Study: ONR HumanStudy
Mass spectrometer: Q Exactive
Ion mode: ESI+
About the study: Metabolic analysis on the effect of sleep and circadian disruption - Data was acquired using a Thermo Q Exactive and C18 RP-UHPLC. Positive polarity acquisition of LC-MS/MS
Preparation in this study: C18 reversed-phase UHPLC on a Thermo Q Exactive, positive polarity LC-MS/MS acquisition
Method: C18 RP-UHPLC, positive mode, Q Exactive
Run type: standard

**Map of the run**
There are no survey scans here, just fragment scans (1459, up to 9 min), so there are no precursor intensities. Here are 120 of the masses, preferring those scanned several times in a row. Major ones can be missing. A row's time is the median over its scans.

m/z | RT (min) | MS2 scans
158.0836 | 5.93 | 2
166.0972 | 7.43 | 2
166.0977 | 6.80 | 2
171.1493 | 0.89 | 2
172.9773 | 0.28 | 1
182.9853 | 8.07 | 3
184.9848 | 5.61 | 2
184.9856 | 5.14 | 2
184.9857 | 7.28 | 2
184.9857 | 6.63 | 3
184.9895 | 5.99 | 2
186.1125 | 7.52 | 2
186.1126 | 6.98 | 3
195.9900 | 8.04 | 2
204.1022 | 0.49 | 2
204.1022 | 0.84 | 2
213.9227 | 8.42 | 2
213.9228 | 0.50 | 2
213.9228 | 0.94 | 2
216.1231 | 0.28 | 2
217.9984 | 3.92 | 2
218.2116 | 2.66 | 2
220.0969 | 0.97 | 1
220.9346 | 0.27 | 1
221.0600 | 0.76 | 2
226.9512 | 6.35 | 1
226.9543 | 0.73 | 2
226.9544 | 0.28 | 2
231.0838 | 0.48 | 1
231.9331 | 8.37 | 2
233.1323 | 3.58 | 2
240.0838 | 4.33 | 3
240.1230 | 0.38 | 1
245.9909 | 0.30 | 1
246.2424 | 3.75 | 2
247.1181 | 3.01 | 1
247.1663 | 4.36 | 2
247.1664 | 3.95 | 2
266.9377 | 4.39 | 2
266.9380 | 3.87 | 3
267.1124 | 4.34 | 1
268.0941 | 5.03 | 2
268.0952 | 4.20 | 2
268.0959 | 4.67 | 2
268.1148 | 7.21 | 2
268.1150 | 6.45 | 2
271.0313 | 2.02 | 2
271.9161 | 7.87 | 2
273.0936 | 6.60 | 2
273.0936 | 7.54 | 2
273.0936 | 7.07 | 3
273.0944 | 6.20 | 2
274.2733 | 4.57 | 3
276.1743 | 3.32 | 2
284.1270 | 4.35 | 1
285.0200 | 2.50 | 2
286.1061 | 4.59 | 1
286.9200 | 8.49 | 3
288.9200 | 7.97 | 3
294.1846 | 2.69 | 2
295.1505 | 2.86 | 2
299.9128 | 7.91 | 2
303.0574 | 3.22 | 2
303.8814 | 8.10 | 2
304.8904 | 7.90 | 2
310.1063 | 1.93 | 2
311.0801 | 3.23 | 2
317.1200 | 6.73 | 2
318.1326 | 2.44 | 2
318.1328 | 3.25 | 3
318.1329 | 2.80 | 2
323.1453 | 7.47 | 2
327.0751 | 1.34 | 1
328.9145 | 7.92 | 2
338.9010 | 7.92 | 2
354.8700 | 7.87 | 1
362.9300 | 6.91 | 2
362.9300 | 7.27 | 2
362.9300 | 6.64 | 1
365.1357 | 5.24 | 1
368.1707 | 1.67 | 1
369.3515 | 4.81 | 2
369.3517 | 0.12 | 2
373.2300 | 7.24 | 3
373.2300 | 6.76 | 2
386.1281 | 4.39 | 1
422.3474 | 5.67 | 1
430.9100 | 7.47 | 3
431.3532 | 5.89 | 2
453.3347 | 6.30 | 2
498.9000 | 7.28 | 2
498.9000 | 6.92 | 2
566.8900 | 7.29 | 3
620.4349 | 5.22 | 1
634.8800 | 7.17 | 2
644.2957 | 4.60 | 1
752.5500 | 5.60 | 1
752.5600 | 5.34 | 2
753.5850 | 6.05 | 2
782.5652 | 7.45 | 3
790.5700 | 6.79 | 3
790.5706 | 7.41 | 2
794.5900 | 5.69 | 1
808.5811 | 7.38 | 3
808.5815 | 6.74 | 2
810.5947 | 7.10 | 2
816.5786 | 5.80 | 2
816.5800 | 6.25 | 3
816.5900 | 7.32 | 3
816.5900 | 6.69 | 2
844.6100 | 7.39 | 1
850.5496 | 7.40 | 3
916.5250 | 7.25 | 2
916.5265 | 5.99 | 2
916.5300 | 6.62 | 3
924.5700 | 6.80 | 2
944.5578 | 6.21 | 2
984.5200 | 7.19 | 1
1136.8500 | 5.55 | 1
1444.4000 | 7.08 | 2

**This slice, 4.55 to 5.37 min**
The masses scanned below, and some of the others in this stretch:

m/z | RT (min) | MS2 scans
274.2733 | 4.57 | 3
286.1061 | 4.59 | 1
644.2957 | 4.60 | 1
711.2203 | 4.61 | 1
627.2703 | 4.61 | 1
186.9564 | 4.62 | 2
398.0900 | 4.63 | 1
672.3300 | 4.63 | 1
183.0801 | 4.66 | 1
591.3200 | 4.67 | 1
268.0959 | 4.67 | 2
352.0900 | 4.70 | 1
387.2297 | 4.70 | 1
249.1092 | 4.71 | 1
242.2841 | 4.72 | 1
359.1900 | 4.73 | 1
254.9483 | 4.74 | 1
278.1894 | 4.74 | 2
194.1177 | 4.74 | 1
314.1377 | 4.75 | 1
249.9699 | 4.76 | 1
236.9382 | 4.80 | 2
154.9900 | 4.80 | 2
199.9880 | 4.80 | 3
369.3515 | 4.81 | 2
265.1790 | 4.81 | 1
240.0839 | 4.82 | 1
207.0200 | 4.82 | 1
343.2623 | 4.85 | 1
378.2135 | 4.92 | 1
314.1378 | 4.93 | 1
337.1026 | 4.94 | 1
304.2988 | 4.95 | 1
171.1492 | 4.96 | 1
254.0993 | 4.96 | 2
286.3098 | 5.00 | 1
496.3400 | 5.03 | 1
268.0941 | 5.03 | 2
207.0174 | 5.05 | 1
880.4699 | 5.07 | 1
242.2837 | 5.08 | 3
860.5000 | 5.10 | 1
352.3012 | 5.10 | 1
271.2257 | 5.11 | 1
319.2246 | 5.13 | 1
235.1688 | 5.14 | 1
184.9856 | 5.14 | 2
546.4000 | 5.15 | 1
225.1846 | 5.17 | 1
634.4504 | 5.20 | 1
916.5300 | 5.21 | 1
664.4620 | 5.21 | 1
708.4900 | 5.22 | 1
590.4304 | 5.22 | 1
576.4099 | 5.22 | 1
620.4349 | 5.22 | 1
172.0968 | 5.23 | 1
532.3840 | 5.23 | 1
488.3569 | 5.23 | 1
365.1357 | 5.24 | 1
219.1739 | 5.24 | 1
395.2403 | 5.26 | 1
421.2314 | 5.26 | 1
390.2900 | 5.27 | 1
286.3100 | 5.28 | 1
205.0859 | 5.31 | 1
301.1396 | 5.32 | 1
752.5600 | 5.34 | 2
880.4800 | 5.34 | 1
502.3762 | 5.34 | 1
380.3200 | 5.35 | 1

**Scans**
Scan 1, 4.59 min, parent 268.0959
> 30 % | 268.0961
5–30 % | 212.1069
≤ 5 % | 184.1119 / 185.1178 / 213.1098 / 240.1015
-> The ion is C16H14NO3+. Likely class: Coumarins and derivatives.
Peak formulas, by exact mass:
268.0961 = C16H14NO3+ (precursor)
240.1015 = C15H14NO2+
212.1069 = C14H14NO+
184.1119 = C13H14N+

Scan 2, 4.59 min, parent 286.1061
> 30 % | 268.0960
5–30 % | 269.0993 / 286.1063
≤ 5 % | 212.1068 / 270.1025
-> Likely Coumarin 343, O=C(O)c1cc2cc3c4c(c2oc1=O)CCCN4CCC3 (C16H15NO4, [M+H]+). Likely class: Coumarins and derivatives.
Peak formulas, by exact mass:
286.1063 = C16H16NO4+ (precursor)
268.0960 = C16H14NO3+
Possible structures for C16H15NO4 [M+H]+ (probability):
Coumarin 343, O=C(O)c1cc2cc3c4c(c2oc1=O)CCCN4CCC3, p=82%
not listed, p=18%

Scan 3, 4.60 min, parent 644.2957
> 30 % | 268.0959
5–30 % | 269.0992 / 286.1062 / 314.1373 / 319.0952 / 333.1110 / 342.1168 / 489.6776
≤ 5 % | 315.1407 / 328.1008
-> Likely Coumarin 314, CCOC(=O)c1cc2cc3c4c(c2oc1=O)CCCN4CCC3 (C18H19NO4, [2M+NH4]+). Likely class: Coumarins and derivatives. Another ion of the same compound would help confirm this.
Peak formulas, by exact mass:
342.1168 = C15H20NO8+
319.0952 = C20H15O4+
286.1062 = C16H16NO4+ (*OC(=O)c1cc2cc3c4c(c2oc1=O)CCCN4CCC3)
268.0959 = C16H14NO3+ (*C(=O)c1cc2cc3c4c(c2oc1=O)CCCN4CCC3)

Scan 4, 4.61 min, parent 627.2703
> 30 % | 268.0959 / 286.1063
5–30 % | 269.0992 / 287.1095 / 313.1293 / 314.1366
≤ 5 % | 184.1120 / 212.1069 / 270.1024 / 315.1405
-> Comes out with scan 3, and the two masses fit one molecule, C18H19NO4, as [2M+NH4]+ there and [2M+H]+ here. The ion is then C36H39N2O8+.
Peak formulas, by exact mass:
314.1366 = C18H20NO4+
313.1293 = C15H21O7+
286.1063 = C16H16NO4+
268.0959 = C16H14NO3+

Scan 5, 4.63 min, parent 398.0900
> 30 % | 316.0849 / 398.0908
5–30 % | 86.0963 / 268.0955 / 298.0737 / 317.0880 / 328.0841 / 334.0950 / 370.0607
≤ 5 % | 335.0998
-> Precursor loses C2H4 to 370.0607. Ranked ion formulas (unconfirmed): C17H20NO8S+ 0.50. Under C17H20NO8S+: assigned product ions: 370.0607 C15H16NO8S+, 316.0849 C13H18NO6S+, 298.0737 C13H16NO5S+, 268.0955 C16H14NO3+, 86.0963 C5H12N+.

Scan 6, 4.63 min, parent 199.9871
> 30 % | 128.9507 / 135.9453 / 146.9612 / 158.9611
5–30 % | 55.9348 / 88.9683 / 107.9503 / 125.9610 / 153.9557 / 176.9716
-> Reads as inorganic or metal-containing ion.

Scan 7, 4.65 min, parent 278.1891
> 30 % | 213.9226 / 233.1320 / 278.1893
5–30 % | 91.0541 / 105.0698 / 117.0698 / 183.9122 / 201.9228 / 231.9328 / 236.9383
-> The ion is C20H24N+.

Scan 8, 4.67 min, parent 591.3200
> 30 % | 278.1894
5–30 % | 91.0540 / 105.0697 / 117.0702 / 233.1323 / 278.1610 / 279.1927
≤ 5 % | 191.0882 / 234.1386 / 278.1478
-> Ion formula probably C38H43N2O4+.
Peak formulas, by exact mass:
278.1894 = C20H24N+
233.1323 = C18H17+
117.0702 = C9H9+
105.0697 = C8H9+
91.0540 = C7H7+

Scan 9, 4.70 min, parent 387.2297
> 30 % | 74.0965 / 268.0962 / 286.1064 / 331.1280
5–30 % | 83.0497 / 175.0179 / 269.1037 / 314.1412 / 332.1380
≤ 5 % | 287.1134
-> Likely formula C22H30N2O4 ([M+H]+, ion C22H31N2O4+). A better scan would help confirm this.
Peak formulas, by exact mass:
314.1412 = C18H20NO4+
286.1064 = C16H16NO4+
83.0497 = C5H7O+
74.0965 = C4H12N+

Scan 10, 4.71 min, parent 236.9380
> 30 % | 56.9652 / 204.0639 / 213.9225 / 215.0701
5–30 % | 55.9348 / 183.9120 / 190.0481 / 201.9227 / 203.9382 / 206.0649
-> Reads as inorganic or metal-containing ion.

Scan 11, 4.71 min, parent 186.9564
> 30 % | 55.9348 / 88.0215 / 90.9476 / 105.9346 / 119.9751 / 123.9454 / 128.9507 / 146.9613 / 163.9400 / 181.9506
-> Reads as inorganic or metal-containing ion.

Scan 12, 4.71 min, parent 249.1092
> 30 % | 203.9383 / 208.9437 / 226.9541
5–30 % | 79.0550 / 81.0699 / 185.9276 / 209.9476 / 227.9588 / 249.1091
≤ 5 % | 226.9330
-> Ion formula probably C12H18NaO4+. Another ion of the same compound would help confirm this. Some main peaks are unassigned, so the spectrum may be mixed.

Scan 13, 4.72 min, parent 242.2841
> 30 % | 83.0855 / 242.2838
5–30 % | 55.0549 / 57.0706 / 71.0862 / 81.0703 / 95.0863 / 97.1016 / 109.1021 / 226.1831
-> The ion is C16H36N+.
Peak formulas, by exact mass:
242.2838 = C16H36N+ (precursor)
97.1016 = C7H13+
83.0855 = C6H11+
71.0862 = C5H11+
57.0706 = C4H9+
55.0549 = C4H7+

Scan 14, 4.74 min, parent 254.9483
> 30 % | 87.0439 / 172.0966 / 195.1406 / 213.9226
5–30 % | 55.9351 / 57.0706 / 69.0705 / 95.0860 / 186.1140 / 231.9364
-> Reads as inorganic or metal-containing ion. A better scan would help confirm this.

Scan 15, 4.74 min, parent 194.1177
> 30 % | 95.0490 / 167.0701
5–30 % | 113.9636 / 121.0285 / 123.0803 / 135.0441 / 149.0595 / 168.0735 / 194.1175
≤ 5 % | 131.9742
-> The ion is C11H16NO2+.
Peak formulas, by exact mass:
194.1175 = C11H16NO2+ (precursor)
149.0595 = C9H9O2+
135.0441 = C8H7O2+
123.0803 = C8H11O+
121.0285 = C7H5O2+
95.0490 = C6H7O+

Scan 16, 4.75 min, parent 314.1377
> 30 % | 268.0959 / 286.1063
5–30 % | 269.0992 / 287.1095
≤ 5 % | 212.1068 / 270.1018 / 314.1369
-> Best structure, with high confidence: Coumarin 314, CCOC(=O)c1cc2cc3c4c(c2oc1=O)CCCN4CCC3 (C18H19NO4, [M+H]+). Likely class: Coumarins and derivatives.
Peak formulas, by exact mass:
314.1369 = C18H20NO4+ (precursor)
286.1063 = C16H16NO4+
268.0959 = C16H14NO3+
Possible structures for C18H19NO4 [M+H]+ (probability):
Coumarin 314, CCOC(=O)c1cc2cc3c4c(c2oc1=O)CCCN4CCC3, p=94%
not listed, p=6%

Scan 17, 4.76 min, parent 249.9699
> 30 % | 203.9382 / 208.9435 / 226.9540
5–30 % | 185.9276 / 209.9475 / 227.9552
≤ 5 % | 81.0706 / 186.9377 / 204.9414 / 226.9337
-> Reads as inorganic or metal-containing ion.

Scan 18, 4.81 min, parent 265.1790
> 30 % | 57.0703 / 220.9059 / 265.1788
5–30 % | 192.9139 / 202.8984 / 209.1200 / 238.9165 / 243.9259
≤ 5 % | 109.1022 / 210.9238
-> Ion formula probably C12H21N6O+. Another ion of the same compound would help confirm this. Some main peaks are unassigned, so the spectrum may be mixed.

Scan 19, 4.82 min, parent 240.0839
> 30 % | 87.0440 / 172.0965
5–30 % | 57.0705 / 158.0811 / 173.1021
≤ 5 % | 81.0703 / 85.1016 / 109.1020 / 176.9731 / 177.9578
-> Ion formula probably C11H14NO5+. A better scan would help confirm this.
Peak formulas, by exact mass:
158.0811 = C7H12NO3+
109.1020 = C8H13+
87.0440 = C4H7O2+
81.0703 = C6H9+
57.0705 = C4H9+

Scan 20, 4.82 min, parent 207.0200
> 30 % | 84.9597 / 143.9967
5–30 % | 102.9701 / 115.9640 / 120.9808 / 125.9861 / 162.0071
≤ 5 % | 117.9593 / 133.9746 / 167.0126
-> Probably not a sample metabolite as such: calcium adduct ion, CaC8H9NO3+.

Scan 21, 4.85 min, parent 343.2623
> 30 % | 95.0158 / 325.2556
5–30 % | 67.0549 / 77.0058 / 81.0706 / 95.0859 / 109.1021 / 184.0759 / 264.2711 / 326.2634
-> Ion formula probably C20H39O2S+. A better scan would help confirm this.
Peak formulas, by exact mass:
325.2556 = C20H37OS+
109.1021 = C8H13+
95.0859 = C7H11+
95.0158 = C2H7O2S+
81.0706 = C6H9+
77.0058 = C2H5OS+
67.0549 = C5H7+
Possible structures for C20H38O2S [M+H]+ (probability):
CCCCCC=CCC=CCCCCCCCCS(=O)CCO (in silico), p=11%
not listed, p=89%

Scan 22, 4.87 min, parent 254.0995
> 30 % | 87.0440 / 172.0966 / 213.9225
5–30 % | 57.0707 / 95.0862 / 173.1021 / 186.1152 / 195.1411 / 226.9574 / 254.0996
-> Tentatively 2-[acetyl(2-acetyloxyethyl)amino]ethyl acetate, CC(=O)OCCN(CCOC(C)=O)C(C)=O (C10H17NO5, [M+Na]+). Likely class: Carboxylic acids and derivatives.
Peak formulas, by exact mass:
254.0996 = C10H17NNaO5+ (precursor)
172.0966 = C8H14NO3+
95.0862 = C7H11+
87.0440 = C4H7O2+
57.0707 = C4H9+
Possible structures for C10H17NO5 [M+Na]+ (probability):
2-[acetyl(2-acetyloxyethyl)amino]ethyl acetate, CC(=O)OCCN(CCOC(C)=O)C(C)=O, p=65%
not listed, p=35%

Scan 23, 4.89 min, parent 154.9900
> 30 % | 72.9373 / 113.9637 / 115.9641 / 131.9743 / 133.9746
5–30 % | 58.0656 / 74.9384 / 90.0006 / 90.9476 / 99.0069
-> Reads as inorganic or metal-containing ion.

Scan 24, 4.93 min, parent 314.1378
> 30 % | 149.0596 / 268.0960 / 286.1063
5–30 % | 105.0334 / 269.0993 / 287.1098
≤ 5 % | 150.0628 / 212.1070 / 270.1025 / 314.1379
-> Best structure, with high confidence: Coumarin 314, CCOC(=O)c1cc2cc3c4c(c2oc1=O)CCCN4CCC3 (C18H19NO4, [M+H]+). Likely class: Coumarins and derivatives.
Peak formulas, by exact mass:
314.1379 = C18H20NO4+ (precursor)
286.1063 = C16H16NO4+
268.0960 = C16H14NO3+
149.0596 = C9H9O2+
105.0334 = C7H5O+
Possible structures for C18H19NO4 [M+H]+ (probability):
Coumarin 314, CCOC(=O)c1cc2cc3c4c(c2oc1=O)CCCN4CCC3, p=95%
not listed, p=5%

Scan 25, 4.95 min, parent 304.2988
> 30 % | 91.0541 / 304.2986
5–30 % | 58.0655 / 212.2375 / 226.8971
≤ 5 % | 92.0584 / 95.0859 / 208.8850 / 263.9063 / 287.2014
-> [M]+ of C21H38N: Benzododecinium, CCCCCCCCCCCC[N+](C)(C)Cc1ccccc1, or an isomer much like it. Likely class: Benzene and substituted derivatives.
Peak formulas, by exact mass:
304.2986 = C21H38N+ (precursor)
212.2375 = C14H30N+
95.0859 = C7H11+
91.0541 = C7H7+
58.0655 = C3H8N+

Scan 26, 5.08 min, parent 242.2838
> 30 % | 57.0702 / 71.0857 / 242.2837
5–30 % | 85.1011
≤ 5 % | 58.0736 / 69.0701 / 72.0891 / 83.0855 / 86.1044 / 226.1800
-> The ion is C16H36N+. Likely class: Organonitrogen compounds.
Peak formulas, by exact mass:
242.2837 = C16H36N+ (precursor)
85.1011 = C6H13+
71.0857 = C5H11+
57.0702 = C4H9+

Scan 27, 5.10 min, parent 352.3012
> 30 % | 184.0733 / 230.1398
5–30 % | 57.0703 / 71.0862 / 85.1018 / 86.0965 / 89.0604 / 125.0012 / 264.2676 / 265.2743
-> Unknown.

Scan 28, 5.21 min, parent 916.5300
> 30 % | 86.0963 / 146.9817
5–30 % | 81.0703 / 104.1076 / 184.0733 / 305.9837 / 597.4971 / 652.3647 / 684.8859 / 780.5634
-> Unknown.

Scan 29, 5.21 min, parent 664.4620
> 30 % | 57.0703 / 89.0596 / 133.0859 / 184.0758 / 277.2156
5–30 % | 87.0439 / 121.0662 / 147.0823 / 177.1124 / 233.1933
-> The ion is best explained as C34H66NO11+.
Peak formulas, by exact mass:
277.2156 = C18H29O2+
184.0758 = C12H10NO+
177.1124 = C8H17O4+
133.0859 = C6H13O3+
121.0662 = C8H9O+
89.0596 = C4H9O2+
87.0439 = C4H7O2+
57.0703 = C4H9+

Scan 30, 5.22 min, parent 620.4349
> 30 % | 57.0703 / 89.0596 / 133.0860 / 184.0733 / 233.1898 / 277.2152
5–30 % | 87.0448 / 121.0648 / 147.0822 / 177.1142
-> Level 4: C32H62NO10+.
Peak formulas, by exact mass:
277.2152 = C18H29O2+
233.1898 = C16H25O+
133.0860 = C6H13O3+
121.0648 = C8H9O+
89.0596 = C4H9O2+
87.0448 = C4H7O2+
57.0703 = C4H9+

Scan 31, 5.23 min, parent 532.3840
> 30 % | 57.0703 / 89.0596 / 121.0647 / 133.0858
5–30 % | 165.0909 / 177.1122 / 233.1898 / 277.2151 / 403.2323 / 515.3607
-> Likely formula C28H50O8 ([M+NH4]+, ion C28H54NO8+). Likely class: Benzene and substituted derivatives.
Peak formulas, by exact mass:
515.3607 = C28H51O8+
403.2323 = C20H35O8+
277.2151 = C18H29O2+
233.1898 = C16H25O+
165.0909 = C10H13O2+
121.0647 = C8H9O+
57.0703 = C4H9+
Possible structures for C28H50O8 [M+NH4]+ (probability):
CC(C)(C)CC(C)(C)c1ccc(OCCOCCOCCOCCOCCOCCOCCO)cc1, p=53%
not listed, p=47%

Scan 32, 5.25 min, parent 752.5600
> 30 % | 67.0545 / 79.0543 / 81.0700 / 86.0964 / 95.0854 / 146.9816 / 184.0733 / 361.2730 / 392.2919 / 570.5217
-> The ion is C43H79NO7P+. Likely class: Glycerophospholipids.
Peak formulas, by exact mass:
570.5217 = C38H68NO2+
361.2730 = C23H37O3+
184.0733 = C5H15NO4P+
95.0854 = C7H11+
86.0964 = C5H12N+
81.0700 = C6H9+
79.0543 = C6H7+
67.0545 = C5H7+

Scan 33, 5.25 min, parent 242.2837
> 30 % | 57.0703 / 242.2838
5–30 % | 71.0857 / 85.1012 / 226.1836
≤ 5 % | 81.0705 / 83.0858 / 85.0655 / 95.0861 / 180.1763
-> The ion is C16H36N+. Likely class: Organonitrogen compounds.
Peak formulas, by exact mass:
242.2838 = C16H36N+ (precursor)
85.1012 = C6H13+
83.0858 = C6H11+
71.0857 = C5H11+
57.0703 = C4H9+

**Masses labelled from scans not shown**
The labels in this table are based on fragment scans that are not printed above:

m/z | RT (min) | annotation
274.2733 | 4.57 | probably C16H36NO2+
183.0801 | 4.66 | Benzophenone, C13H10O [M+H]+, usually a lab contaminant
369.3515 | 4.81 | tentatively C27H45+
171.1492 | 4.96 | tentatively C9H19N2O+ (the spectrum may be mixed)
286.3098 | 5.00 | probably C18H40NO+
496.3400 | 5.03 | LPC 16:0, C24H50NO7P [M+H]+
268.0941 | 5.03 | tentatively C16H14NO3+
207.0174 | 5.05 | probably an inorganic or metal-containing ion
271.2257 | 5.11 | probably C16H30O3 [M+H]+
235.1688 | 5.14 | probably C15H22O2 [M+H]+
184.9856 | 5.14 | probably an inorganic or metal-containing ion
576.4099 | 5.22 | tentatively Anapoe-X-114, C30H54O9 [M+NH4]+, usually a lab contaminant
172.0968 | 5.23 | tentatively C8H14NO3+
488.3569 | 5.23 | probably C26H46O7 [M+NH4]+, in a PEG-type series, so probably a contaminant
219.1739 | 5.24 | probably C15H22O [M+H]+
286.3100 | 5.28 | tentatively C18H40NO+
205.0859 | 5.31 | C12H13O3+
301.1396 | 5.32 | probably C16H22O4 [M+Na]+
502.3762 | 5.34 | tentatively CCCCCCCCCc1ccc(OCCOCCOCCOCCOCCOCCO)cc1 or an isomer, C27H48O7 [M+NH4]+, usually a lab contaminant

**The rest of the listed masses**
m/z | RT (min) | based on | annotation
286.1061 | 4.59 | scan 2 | likely Coumarin 343, C16H15NO4 [M+H]+, usually a lab contaminant
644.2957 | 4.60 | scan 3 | likely Coumarin 314, C18H19NO4 [2M+NH4]+, usually a lab contaminant
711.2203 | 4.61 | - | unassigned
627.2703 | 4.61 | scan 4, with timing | probably [2M+H]+ of the molecule that gives 644.2957 (likely Coumarin 314), usually a lab contaminant
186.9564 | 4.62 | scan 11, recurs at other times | probably an inorganic or metal-containing ion (perhaps background, or a peak's tail)
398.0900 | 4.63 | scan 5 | unassigned
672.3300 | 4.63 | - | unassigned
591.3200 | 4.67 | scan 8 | tentatively C38H43N2O4+
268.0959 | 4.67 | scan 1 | C16H14NO3+
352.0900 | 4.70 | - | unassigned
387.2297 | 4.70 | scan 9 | probably C22H30N2O4 [M+H]+
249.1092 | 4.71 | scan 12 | tentatively C12H18NaO4+ (the spectrum may be mixed)
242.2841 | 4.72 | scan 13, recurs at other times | C16H36N+ (perhaps background, or a peak's tail)
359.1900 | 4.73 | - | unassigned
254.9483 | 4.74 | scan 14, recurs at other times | probably an inorganic or metal-containing ion (perhaps background, or a peak's tail)
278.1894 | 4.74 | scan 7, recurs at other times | probably C20H24N+ (perhaps background, or a peak's tail)
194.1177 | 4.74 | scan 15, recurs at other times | C11H16NO2+ (perhaps background, or a peak's tail)
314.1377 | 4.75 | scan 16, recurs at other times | Coumarin 314, C18H19NO4 [M+H]+, usually a lab contaminant (perhaps background, or a peak's tail)
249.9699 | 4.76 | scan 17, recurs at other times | probably an inorganic or metal-containing ion (perhaps background, or a peak's tail)
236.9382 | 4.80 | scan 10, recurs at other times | probably an inorganic or metal-containing ion (perhaps background, or a peak's tail)
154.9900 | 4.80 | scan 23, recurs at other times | probably an inorganic or metal-containing ion (perhaps background, or a peak's tail)
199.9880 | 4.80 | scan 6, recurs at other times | probably an inorganic or metal-containing ion (perhaps background, or a peak's tail)
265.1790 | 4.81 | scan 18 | tentatively C12H21N6O+ (the spectrum may be mixed)
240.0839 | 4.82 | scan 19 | tentatively C11H14NO5+
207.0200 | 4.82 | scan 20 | probably a calcium adduct ion
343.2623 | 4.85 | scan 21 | tentatively C20H39O2S+
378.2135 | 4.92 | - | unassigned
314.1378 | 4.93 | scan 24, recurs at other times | Coumarin 314, C18H19NO4 [M+H]+, usually a lab contaminant (perhaps background, or a peak's tail)
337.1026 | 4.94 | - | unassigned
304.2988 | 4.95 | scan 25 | Benzododecinium or an isomer, C21H38N [M]+, usually a lab contaminant
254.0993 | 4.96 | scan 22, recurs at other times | tentatively 2-[acetyl(2-acetyloxyethyl)amino]ethyl acetate, C10H17NO5 [M+Na]+, usually a lab contaminant (perhaps background, or a peak's tail)
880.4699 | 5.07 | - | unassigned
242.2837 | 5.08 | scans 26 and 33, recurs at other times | C16H36N+ (perhaps background, or a peak's tail)
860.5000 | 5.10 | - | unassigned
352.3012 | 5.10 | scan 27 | unassigned
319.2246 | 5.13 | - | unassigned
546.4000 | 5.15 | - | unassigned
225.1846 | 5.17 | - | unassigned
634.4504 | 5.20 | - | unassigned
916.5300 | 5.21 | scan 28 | unassigned
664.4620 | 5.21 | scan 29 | C34H66NO11+, in a PEG-type series, so probably a contaminant
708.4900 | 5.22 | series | likely a PEG-type polymer or detergent, in a series 44.026 Da apart in neutral mass
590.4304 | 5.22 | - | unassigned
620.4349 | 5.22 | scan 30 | C32H62NO10+, in a PEG-type series, so probably a contaminant
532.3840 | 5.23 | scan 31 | probably C28H50O8 [M+NH4]+, in a PEG-type series, so probably a contaminant
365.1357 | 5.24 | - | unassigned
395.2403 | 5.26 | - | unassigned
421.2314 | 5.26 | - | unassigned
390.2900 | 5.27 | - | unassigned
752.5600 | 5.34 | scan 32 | C43H79NO7P+
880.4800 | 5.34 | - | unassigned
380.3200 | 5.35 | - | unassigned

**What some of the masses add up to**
- At 4.60 min, 2 masses probably come from one molecule, likely Coumarin 314 (C18H19NO4), usually a lab contaminant: 644.2957 [2M+NH4]+ and 627.2703 [2M+H]+.